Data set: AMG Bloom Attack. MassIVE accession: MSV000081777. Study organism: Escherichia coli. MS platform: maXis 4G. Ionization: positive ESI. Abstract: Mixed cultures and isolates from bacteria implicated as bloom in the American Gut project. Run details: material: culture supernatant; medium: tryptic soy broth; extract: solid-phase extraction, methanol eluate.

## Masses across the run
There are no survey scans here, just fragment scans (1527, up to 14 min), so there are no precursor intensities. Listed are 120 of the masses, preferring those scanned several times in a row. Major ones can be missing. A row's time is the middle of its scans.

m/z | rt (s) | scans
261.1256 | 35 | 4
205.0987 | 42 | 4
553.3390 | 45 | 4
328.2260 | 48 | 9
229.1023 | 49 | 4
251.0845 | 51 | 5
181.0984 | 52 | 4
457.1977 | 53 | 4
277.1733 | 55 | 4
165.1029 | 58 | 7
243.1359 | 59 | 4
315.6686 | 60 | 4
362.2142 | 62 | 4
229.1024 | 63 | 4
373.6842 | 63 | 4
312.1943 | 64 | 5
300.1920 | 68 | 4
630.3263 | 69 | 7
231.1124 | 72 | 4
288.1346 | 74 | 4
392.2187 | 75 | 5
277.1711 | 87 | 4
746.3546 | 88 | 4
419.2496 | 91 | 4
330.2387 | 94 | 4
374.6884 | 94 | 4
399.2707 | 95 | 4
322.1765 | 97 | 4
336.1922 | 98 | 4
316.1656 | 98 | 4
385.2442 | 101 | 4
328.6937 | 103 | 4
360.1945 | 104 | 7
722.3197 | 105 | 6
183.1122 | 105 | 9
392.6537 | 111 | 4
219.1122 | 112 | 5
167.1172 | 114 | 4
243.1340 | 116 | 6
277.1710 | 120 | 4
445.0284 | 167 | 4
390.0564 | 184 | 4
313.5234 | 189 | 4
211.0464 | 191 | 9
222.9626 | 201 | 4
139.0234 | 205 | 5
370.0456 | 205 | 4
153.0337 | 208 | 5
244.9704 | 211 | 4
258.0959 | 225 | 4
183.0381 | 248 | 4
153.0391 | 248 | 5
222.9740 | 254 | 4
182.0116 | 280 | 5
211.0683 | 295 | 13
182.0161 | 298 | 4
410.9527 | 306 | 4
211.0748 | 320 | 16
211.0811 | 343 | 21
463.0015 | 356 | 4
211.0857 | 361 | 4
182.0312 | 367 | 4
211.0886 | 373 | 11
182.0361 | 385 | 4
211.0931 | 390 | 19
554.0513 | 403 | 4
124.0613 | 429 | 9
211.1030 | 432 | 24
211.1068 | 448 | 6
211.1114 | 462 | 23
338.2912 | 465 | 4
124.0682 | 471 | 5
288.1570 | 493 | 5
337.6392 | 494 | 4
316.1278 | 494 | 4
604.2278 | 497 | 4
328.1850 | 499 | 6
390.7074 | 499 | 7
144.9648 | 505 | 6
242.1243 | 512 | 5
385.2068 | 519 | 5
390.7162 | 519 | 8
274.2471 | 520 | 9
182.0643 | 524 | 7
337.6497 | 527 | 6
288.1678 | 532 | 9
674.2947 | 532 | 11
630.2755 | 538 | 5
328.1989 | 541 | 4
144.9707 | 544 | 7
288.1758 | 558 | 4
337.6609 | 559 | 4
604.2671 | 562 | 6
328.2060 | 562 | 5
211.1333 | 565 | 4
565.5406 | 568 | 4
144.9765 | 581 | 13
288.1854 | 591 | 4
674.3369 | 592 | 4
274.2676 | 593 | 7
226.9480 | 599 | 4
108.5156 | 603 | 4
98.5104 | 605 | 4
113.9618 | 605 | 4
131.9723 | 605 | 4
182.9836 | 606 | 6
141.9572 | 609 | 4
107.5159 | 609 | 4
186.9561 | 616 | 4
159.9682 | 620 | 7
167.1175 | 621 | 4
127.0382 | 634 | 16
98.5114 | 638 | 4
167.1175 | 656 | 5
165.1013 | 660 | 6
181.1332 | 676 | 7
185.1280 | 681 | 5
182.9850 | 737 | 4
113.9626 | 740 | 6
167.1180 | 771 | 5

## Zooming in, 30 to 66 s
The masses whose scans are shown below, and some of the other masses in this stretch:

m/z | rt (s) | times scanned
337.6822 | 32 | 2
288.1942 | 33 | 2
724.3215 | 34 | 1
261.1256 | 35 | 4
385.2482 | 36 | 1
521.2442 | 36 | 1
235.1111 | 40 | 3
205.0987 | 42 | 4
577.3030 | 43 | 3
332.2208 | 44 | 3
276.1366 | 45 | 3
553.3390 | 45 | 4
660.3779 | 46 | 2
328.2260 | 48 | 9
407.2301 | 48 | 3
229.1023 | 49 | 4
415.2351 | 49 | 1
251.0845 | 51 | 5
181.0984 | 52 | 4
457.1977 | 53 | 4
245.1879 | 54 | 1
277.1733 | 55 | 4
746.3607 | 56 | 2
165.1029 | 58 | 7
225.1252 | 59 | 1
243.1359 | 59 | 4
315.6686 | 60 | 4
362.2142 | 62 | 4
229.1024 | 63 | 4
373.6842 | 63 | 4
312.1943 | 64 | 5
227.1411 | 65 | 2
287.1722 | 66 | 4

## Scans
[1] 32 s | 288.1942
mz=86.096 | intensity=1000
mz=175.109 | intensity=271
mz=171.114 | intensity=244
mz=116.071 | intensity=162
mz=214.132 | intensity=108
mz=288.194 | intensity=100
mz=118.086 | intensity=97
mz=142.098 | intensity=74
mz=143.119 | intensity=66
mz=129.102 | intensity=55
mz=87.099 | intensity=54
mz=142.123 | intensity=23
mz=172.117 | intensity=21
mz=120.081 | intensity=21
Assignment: Tentatively Ile-Gly-Val, CCC(C)C(N)C(=O)NCC(=O)NC(C(=O)O)C(C)C or a related isomer (C13H25N3O4, [M+H]+).
Fragment ions:
288.194: precursor
175.109: C7H15N2O3+
171.114: C8H15N2O2+
143.119: C7H15N2O+
129.102: C6H13N2O+
118.086: C5H12NO2+
116.071: C5H10NO2+
86.096: C5H12N+

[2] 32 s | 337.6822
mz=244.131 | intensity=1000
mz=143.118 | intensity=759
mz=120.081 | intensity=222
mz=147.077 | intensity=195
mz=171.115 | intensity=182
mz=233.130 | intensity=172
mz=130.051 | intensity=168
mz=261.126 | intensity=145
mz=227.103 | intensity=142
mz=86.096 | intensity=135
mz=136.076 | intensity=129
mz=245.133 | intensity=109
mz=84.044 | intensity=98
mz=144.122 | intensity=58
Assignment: Low-mass fragments fit 120.081 C8H10N+, 86.096 C5H12N+. No formula scored well. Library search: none.

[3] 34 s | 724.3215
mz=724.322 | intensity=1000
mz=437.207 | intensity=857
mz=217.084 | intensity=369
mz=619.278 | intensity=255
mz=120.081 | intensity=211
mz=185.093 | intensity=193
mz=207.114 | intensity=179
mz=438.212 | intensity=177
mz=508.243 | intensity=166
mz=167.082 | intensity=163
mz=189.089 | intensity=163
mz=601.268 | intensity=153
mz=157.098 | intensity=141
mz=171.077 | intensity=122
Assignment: Low-mass fragments fit 120.081 C8H10N+. Formula candidates: C41H46N3O9+, score 0.10. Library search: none.

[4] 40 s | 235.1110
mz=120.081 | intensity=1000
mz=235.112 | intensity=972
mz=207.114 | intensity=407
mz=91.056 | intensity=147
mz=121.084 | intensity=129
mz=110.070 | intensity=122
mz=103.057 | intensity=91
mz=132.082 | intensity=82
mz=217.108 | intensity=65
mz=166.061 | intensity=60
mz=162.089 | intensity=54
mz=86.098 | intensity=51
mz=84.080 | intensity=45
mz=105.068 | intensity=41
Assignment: Low-mass fragments fit 86.098 C5H12N+. Formula candidates: C9H19N2O3S+, score 0.27. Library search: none.

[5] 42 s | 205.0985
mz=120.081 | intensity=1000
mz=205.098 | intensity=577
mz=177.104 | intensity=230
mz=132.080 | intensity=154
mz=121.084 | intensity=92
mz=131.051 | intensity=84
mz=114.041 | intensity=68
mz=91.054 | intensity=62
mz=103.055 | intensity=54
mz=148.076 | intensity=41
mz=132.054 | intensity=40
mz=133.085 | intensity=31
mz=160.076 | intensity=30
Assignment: Tentatively O=C1CNC(=O)C(Cc2ccccc2)N1 or a related isomer (C11H12N2O2, [M+H]+). Class: Carboxylic acids and derivatives.
Fragment ions:
205.098: precursor
148.076: C9H10NO+ (C2H3NO lost)
132.080: C9H10N+ (C2H3NO2 lost)
120.081: C8H10N+ (C3H3NO2 lost)
103.055: C8H7+
91.054: C7H7+

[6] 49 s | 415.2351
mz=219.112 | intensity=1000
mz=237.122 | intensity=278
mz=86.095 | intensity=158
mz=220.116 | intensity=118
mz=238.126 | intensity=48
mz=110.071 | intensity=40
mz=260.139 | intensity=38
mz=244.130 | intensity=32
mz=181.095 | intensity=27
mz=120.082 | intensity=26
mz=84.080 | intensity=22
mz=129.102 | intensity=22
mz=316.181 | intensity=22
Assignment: Low-mass fragments fit 86.095 C5H12N+. Formula candidates: C22H31N4O4+, score 0.14. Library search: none.

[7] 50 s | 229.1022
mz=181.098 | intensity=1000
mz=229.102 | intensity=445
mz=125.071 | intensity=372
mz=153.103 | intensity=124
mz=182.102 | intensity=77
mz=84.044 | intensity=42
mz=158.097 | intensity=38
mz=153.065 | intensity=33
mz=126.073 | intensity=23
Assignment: Tentatively cyclo(methionylpropyl), CSCCC1NC(=O)C2CCCN2C1=O or a related isomer (C10H16N2O2S, [M+H]+).
Fragment ions:
229.102: precursor
181.098: C9H13N2O2+ (CH4S lost)
153.103: C8H13N2O+ (C2H4OS lost)
125.071: C6H9N2O+
84.044: C4H6NO+

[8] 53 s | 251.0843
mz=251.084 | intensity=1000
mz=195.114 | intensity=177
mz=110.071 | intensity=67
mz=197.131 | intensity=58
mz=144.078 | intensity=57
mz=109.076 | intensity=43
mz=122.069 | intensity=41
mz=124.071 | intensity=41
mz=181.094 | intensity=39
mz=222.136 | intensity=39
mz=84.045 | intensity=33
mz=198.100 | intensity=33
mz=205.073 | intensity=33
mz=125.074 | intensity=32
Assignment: Appears at about the same time as scan 7, and together they fit one molecule, C10H16N2O2S, as [M+H]+ there and [M+Na]+ here. So this ion is probably C10H16N2NaO2S+.

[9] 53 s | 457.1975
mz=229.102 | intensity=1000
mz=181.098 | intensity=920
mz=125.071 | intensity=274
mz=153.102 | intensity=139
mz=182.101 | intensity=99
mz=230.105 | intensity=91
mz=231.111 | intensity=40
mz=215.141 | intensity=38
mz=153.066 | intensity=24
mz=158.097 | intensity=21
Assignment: Elutes with scan 7, and together they fit one molecule, C10H16N2O2S, as [M+H]+ there and [2M+H]+ here. The ion is then C20H33N4O4S2+.
Fragment ions:
153.102: C8H13N2O+
125.071: C6H9N2O+

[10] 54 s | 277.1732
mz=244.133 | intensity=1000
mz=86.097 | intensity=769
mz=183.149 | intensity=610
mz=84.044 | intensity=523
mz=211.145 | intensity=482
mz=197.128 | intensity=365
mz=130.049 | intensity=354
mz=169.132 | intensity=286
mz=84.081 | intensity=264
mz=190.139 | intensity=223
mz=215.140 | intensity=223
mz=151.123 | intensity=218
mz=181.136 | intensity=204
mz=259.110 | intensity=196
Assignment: Best ion formula, uncertain: C15H22N3O2+. What was isolated is the M+1 isotope of that ion.

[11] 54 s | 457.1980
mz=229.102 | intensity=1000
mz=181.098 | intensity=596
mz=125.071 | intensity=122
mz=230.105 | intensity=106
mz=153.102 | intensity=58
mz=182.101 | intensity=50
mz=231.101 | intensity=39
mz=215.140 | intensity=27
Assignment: Appears at about the same time as scan 7, and together they fit one molecule, C10H16N2O2S, as [M+H]+ there and [2M+H]+ here. The ion is then C20H33N4O4S2+.
Fragment ions:
153.102: C8H13N2O+
125.071: C6H9N2O+

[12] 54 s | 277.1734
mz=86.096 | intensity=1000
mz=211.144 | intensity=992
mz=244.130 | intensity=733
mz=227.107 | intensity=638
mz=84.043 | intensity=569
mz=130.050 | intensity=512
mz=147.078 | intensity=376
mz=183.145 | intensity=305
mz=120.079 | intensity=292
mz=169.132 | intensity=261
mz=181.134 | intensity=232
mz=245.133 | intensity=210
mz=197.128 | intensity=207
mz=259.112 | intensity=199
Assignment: Low-mass fragments fit 86.096 C5H12N+. No formula scored well. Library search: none.

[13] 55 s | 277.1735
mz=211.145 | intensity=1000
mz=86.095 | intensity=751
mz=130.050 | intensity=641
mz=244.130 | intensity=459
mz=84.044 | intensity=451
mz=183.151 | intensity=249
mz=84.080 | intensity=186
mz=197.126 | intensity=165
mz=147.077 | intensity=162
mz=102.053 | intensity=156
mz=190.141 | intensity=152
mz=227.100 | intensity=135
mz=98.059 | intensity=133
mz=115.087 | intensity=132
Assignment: Low-mass fragments fit 115.087 C5H11N2O+, 102.053 C4H8NO2+, 86.095 C5H12N+, 84.080 C5H10N+. No formula scored well. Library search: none.

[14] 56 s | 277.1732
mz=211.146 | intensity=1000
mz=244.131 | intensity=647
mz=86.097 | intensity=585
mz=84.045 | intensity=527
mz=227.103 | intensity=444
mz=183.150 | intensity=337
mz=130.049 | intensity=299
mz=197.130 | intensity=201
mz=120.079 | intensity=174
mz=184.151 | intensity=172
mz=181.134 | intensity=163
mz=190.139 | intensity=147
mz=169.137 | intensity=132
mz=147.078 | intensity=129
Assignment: Low-mass fragments fit 86.097 C5H12N+. No formula scored well. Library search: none.

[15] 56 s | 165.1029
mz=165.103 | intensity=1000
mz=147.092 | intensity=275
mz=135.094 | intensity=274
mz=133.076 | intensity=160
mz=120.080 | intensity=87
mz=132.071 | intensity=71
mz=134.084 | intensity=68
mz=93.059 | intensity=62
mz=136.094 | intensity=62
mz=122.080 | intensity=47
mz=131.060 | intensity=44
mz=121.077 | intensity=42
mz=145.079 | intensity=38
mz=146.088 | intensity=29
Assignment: Likely formula C9H12N2O ([M+H]+, ion C9H13N2O+).
Fragment ions:
165.103: precursor
147.092: C9H11N2+ (H2O lost)
133.076: C8H9N2+ (CH4O lost)
131.060: C8H7N2+
121.077: C7H9N2+ (C2H4O lost)
120.080: C8H10N+ (CH3NO lost)

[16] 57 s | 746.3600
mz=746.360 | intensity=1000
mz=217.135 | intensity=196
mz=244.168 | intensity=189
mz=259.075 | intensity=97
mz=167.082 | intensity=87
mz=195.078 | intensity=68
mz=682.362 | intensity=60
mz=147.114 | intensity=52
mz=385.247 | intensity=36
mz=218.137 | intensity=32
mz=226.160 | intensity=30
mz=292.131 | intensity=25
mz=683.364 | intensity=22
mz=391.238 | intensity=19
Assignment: Likely formula C35H51N7O9S ([M+H]+, ion C35H52N7O9S+).
Fragment ions:
746.360: precursor
244.168: C16H22NO+
167.082: C8H11N2O2+
Structure candidates for C35H51N7O9S [M+H]+, most likely first:
CS(=O)CCC(NC(=O)C1CCC(=O)N1)C(=O)N1CCCC1C(=O)NC(Cc1ccccc1)C(=O)N1CCCC1C(=O)NC(CCCCN)C(=O)O (in silico) (0.20)
not listed (0.80)

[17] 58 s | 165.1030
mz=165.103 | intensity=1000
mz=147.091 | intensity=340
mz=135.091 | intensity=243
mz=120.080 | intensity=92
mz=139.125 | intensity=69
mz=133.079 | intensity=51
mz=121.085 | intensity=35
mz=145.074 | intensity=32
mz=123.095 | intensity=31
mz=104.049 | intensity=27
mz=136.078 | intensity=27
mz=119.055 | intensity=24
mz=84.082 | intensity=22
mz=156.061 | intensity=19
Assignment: Likely formula C9H12N2O ([M+H]+, ion C9H13N2O+).
Fragment ions:
165.103: precursor
147.091: C9H11N2+ (H2O lost)
135.091: C8H11N2+ (CH2O lost)
120.080: C8H10N+ (CH3NO lost)
104.049: C7H6N+ (C2H7NO lost)
84.082: C5H10N+ (C4H3NO lost)
Structure candidates for C9H12N2O [M+H]+, most likely first:
5,6,7,8-tetrahydroquinazolin-2-ylmethanol, OCc1ncc2c(n1)CCCC2 (0.10)
not listed (0.90)

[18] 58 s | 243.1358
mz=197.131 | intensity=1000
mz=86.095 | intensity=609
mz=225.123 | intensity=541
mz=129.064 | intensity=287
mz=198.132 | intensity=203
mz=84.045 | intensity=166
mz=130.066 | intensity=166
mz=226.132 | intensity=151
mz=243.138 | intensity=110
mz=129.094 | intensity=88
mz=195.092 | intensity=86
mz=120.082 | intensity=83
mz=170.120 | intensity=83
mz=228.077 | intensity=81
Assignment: Best ion formula, uncertain: C11H19N2O4+. Another ion of the same compound would help confirm this.
Fragment ions:
225.123: C11H17N2O3+ (H2O lost)
130.066: C9H8N+
86.095: C5H12N+
84.045: C4H6NO+

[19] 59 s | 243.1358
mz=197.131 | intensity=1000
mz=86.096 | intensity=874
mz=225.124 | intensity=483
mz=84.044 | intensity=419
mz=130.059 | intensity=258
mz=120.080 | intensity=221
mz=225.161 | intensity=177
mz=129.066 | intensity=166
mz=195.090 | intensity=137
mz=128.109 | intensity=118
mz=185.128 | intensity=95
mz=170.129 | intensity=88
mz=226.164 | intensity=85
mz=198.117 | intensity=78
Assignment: Likely formula C11H18N2O4 ([M+H]+, ion C11H19N2O4+).
Fragment ions:
225.124: C11H17N2O3+ (H2O lost)
185.128: C9H17N2O2+ (C2H2O2 lost)
129.066: C5H9N2O2+
120.080: C8H10N+
86.096: C5H12N+
84.044: C4H6NO+

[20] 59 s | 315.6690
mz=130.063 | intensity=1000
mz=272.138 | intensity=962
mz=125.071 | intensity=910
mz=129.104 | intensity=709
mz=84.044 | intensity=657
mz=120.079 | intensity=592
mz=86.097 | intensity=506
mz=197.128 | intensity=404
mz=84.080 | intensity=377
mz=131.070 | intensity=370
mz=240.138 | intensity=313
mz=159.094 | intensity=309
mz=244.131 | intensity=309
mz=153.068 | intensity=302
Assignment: Low-mass fragments fit 86.097 C5H12N+, 84.080 C5H10N+. No formula scored well. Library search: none.

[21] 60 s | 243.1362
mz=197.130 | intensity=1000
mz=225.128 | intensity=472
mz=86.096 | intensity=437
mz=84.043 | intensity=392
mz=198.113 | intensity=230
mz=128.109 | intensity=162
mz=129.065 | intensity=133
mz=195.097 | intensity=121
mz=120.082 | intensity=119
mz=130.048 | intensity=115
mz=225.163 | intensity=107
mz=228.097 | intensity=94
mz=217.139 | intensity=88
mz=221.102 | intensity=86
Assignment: Best ion formula, uncertain: C11H19N2O4+.

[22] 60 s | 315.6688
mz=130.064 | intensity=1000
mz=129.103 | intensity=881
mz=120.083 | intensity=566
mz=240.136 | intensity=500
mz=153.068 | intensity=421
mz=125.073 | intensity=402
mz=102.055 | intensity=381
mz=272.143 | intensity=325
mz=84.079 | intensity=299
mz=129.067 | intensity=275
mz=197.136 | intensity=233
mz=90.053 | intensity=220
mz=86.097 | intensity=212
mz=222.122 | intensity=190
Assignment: Low-mass fragments fit 102.055 C4H8NO2+, 86.097 C5H12N+, 84.079 C5H10N+. No formula scored well. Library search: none.

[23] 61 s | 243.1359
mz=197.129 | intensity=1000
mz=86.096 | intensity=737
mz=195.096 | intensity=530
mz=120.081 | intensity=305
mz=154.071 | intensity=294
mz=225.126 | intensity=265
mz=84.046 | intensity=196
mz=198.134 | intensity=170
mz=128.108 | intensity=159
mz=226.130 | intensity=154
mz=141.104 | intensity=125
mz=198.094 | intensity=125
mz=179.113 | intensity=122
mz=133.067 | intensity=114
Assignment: Likely formula C11H18N2O4 ([M+H]+, ion C11H19N2O4+). Class: Carboxylic acids and derivatives. A better scan would help confirm this.
Fragment ions:
197.129: C10H17N2O2+ (CH2O2 lost)
128.108: C7H14NO+
120.081: C8H10N+
86.096: C5H12N+
84.046: C4H6NO+

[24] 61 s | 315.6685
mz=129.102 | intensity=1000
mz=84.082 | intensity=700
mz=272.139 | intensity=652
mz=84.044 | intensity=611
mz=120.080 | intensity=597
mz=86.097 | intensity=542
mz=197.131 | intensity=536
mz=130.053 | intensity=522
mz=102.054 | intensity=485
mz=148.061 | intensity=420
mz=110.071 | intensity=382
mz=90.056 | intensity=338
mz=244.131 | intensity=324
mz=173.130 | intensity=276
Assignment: Low-mass fragments fit 102.054 C4H8NO2+, 90.056 C3H8NO2+, 86.097 C5H12N+, 84.082 C5H10N+. No formula scored well. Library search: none.

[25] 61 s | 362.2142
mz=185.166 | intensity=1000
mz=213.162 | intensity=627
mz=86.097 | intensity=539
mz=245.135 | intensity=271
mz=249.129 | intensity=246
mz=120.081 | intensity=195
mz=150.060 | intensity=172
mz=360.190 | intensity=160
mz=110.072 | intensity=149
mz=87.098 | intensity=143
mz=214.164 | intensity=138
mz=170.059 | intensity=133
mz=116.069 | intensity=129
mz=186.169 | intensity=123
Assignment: Low-mass fragments fit 116.069 C5H10NO2+, 86.097 C5H12N+. No formula scored well. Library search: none.

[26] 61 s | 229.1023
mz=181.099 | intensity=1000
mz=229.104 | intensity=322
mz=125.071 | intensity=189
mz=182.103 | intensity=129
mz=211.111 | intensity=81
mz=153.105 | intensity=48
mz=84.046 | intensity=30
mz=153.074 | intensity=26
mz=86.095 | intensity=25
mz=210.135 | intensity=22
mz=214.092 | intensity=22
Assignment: Ion formula C10H17N2O2S+; adduct and structure open.

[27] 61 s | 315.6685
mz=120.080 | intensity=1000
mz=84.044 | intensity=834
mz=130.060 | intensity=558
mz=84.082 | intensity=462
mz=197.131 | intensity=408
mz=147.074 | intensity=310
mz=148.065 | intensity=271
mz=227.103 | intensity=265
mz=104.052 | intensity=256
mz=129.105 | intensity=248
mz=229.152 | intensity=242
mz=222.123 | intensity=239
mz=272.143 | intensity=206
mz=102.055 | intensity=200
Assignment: Low-mass fragments fit 102.055 C4H8NO2+. No formula scored well. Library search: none.

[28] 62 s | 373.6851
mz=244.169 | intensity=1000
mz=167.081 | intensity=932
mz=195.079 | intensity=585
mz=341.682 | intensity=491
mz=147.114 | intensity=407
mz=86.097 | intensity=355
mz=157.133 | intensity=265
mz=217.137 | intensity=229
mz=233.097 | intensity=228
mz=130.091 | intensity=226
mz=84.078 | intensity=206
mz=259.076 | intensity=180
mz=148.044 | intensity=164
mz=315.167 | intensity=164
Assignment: Low-mass fragments fit 86.097 C5H12N+. No formula scored well. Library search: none.

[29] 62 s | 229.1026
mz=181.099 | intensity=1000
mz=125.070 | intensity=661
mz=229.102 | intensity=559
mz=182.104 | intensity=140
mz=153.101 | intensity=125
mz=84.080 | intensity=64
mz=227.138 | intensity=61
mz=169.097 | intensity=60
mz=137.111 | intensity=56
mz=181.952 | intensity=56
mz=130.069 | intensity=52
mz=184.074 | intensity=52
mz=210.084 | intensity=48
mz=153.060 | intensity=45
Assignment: Best ion formula, uncertain: C10H17N2O2S+.

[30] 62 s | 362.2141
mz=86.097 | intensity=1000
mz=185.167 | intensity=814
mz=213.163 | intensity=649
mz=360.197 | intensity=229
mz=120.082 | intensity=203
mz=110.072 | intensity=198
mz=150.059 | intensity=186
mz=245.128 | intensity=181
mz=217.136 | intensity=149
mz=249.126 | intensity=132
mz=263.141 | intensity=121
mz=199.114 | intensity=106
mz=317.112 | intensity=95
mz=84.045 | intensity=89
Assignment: Low-mass fragments fit 86.097 C5H12N+, 84.045 C4H6NO+. No formula scored well. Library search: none.

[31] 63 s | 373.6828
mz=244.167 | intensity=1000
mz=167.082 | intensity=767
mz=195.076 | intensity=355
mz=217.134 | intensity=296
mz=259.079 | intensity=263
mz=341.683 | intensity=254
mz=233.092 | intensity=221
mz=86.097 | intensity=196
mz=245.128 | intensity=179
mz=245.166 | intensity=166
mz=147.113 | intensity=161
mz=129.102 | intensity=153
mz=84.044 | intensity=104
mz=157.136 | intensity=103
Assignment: Low-mass fragments fit 86.097 C5H12N+. No formula scored well. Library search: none.

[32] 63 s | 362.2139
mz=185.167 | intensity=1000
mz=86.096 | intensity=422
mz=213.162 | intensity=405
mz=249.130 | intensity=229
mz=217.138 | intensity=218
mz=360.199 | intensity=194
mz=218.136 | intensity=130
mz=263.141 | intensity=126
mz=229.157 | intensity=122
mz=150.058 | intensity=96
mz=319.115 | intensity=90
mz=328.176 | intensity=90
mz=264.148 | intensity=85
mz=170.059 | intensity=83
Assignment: Low-mass fragments fit 86.096 C5H12N+. No formula scored well. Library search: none.

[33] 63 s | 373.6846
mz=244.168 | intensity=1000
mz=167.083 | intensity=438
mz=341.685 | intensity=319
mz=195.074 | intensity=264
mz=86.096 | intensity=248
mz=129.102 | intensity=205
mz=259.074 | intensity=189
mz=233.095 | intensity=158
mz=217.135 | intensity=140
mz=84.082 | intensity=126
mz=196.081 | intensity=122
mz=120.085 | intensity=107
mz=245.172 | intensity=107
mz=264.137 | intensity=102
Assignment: Low-mass fragments fit 86.096 C5H12N+, 84.082 C5H10N+. No formula scored well. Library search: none.

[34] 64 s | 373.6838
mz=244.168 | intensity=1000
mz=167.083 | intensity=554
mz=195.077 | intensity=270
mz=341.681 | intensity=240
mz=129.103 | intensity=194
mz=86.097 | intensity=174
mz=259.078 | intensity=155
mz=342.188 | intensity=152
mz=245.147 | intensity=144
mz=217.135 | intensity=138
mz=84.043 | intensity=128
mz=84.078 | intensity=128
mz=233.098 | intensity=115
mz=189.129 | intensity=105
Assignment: Low-mass fragments fit 86.097 C5H12N+. No formula scored well. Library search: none.

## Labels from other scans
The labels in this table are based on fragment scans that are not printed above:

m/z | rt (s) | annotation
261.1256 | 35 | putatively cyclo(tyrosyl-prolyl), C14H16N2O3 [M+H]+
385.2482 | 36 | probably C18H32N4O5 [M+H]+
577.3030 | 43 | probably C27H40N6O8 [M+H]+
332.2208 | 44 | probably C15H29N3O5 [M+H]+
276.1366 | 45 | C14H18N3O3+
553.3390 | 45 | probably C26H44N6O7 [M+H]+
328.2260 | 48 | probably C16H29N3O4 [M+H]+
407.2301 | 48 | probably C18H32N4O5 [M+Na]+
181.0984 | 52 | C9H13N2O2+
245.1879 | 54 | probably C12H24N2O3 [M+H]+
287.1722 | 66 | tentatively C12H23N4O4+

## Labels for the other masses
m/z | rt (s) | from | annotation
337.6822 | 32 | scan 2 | unknown
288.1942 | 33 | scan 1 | tentatively Ile-Gly-Val or an isomer, C13H25N3O4 [M+H]+
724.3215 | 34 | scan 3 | unknown
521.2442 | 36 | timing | probably [2M+H]+ of the molecule that gives 261.1256 (putatively cyclo(tyrosyl-prolyl))
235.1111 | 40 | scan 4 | unknown
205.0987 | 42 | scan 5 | tentatively O=C1CNC(=O)C(Cc2ccccc2)N1 or an isomer, C11H12N2O2 [M+H]+
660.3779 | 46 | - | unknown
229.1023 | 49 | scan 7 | tentatively cyclo(methionylpropyl) or an isomer, C10H16N2O2S [M+H]+
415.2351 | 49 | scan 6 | unknown
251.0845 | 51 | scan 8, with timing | probably [M+Na]+ of the molecule that gives 229.1023 (tentatively cyclo(methionylpropyl) or an isomer)
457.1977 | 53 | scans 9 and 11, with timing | probably [2M+H]+ of the molecule that gives 229.1023 (tentatively cyclo(methionylpropyl) or an isomer)
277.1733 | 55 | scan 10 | perhaps an isotope peak of C15H22N3O2+
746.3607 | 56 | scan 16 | probably C35H51N7O9S [M+H]+
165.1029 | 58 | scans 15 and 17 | probably C9H12N2O [M+H]+
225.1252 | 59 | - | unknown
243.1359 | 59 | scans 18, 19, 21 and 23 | probably C11H18N2O4 [M+H]+
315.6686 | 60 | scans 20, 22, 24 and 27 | unknown
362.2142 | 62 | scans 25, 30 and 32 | unknown
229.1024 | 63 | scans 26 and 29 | probably C10H17N2O2S+
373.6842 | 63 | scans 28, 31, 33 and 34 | unknown
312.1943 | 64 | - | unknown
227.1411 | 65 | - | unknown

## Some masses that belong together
- At 35 s, 2 masses probably come from one molecule, putatively cyclo(tyrosyl-prolyl) (C14H16N2O3): 261.1256 [M+H]+ and 521.2442 [2M+H]+.
- At 49 s, 3 masses probably come from one molecule, tentatively cyclo(methionylpropyl) or an isomer (C10H16N2O2S): 229.1023 [M+H]+, 251.0845 [M+Na]+ and 457.1977 [2M+H]+.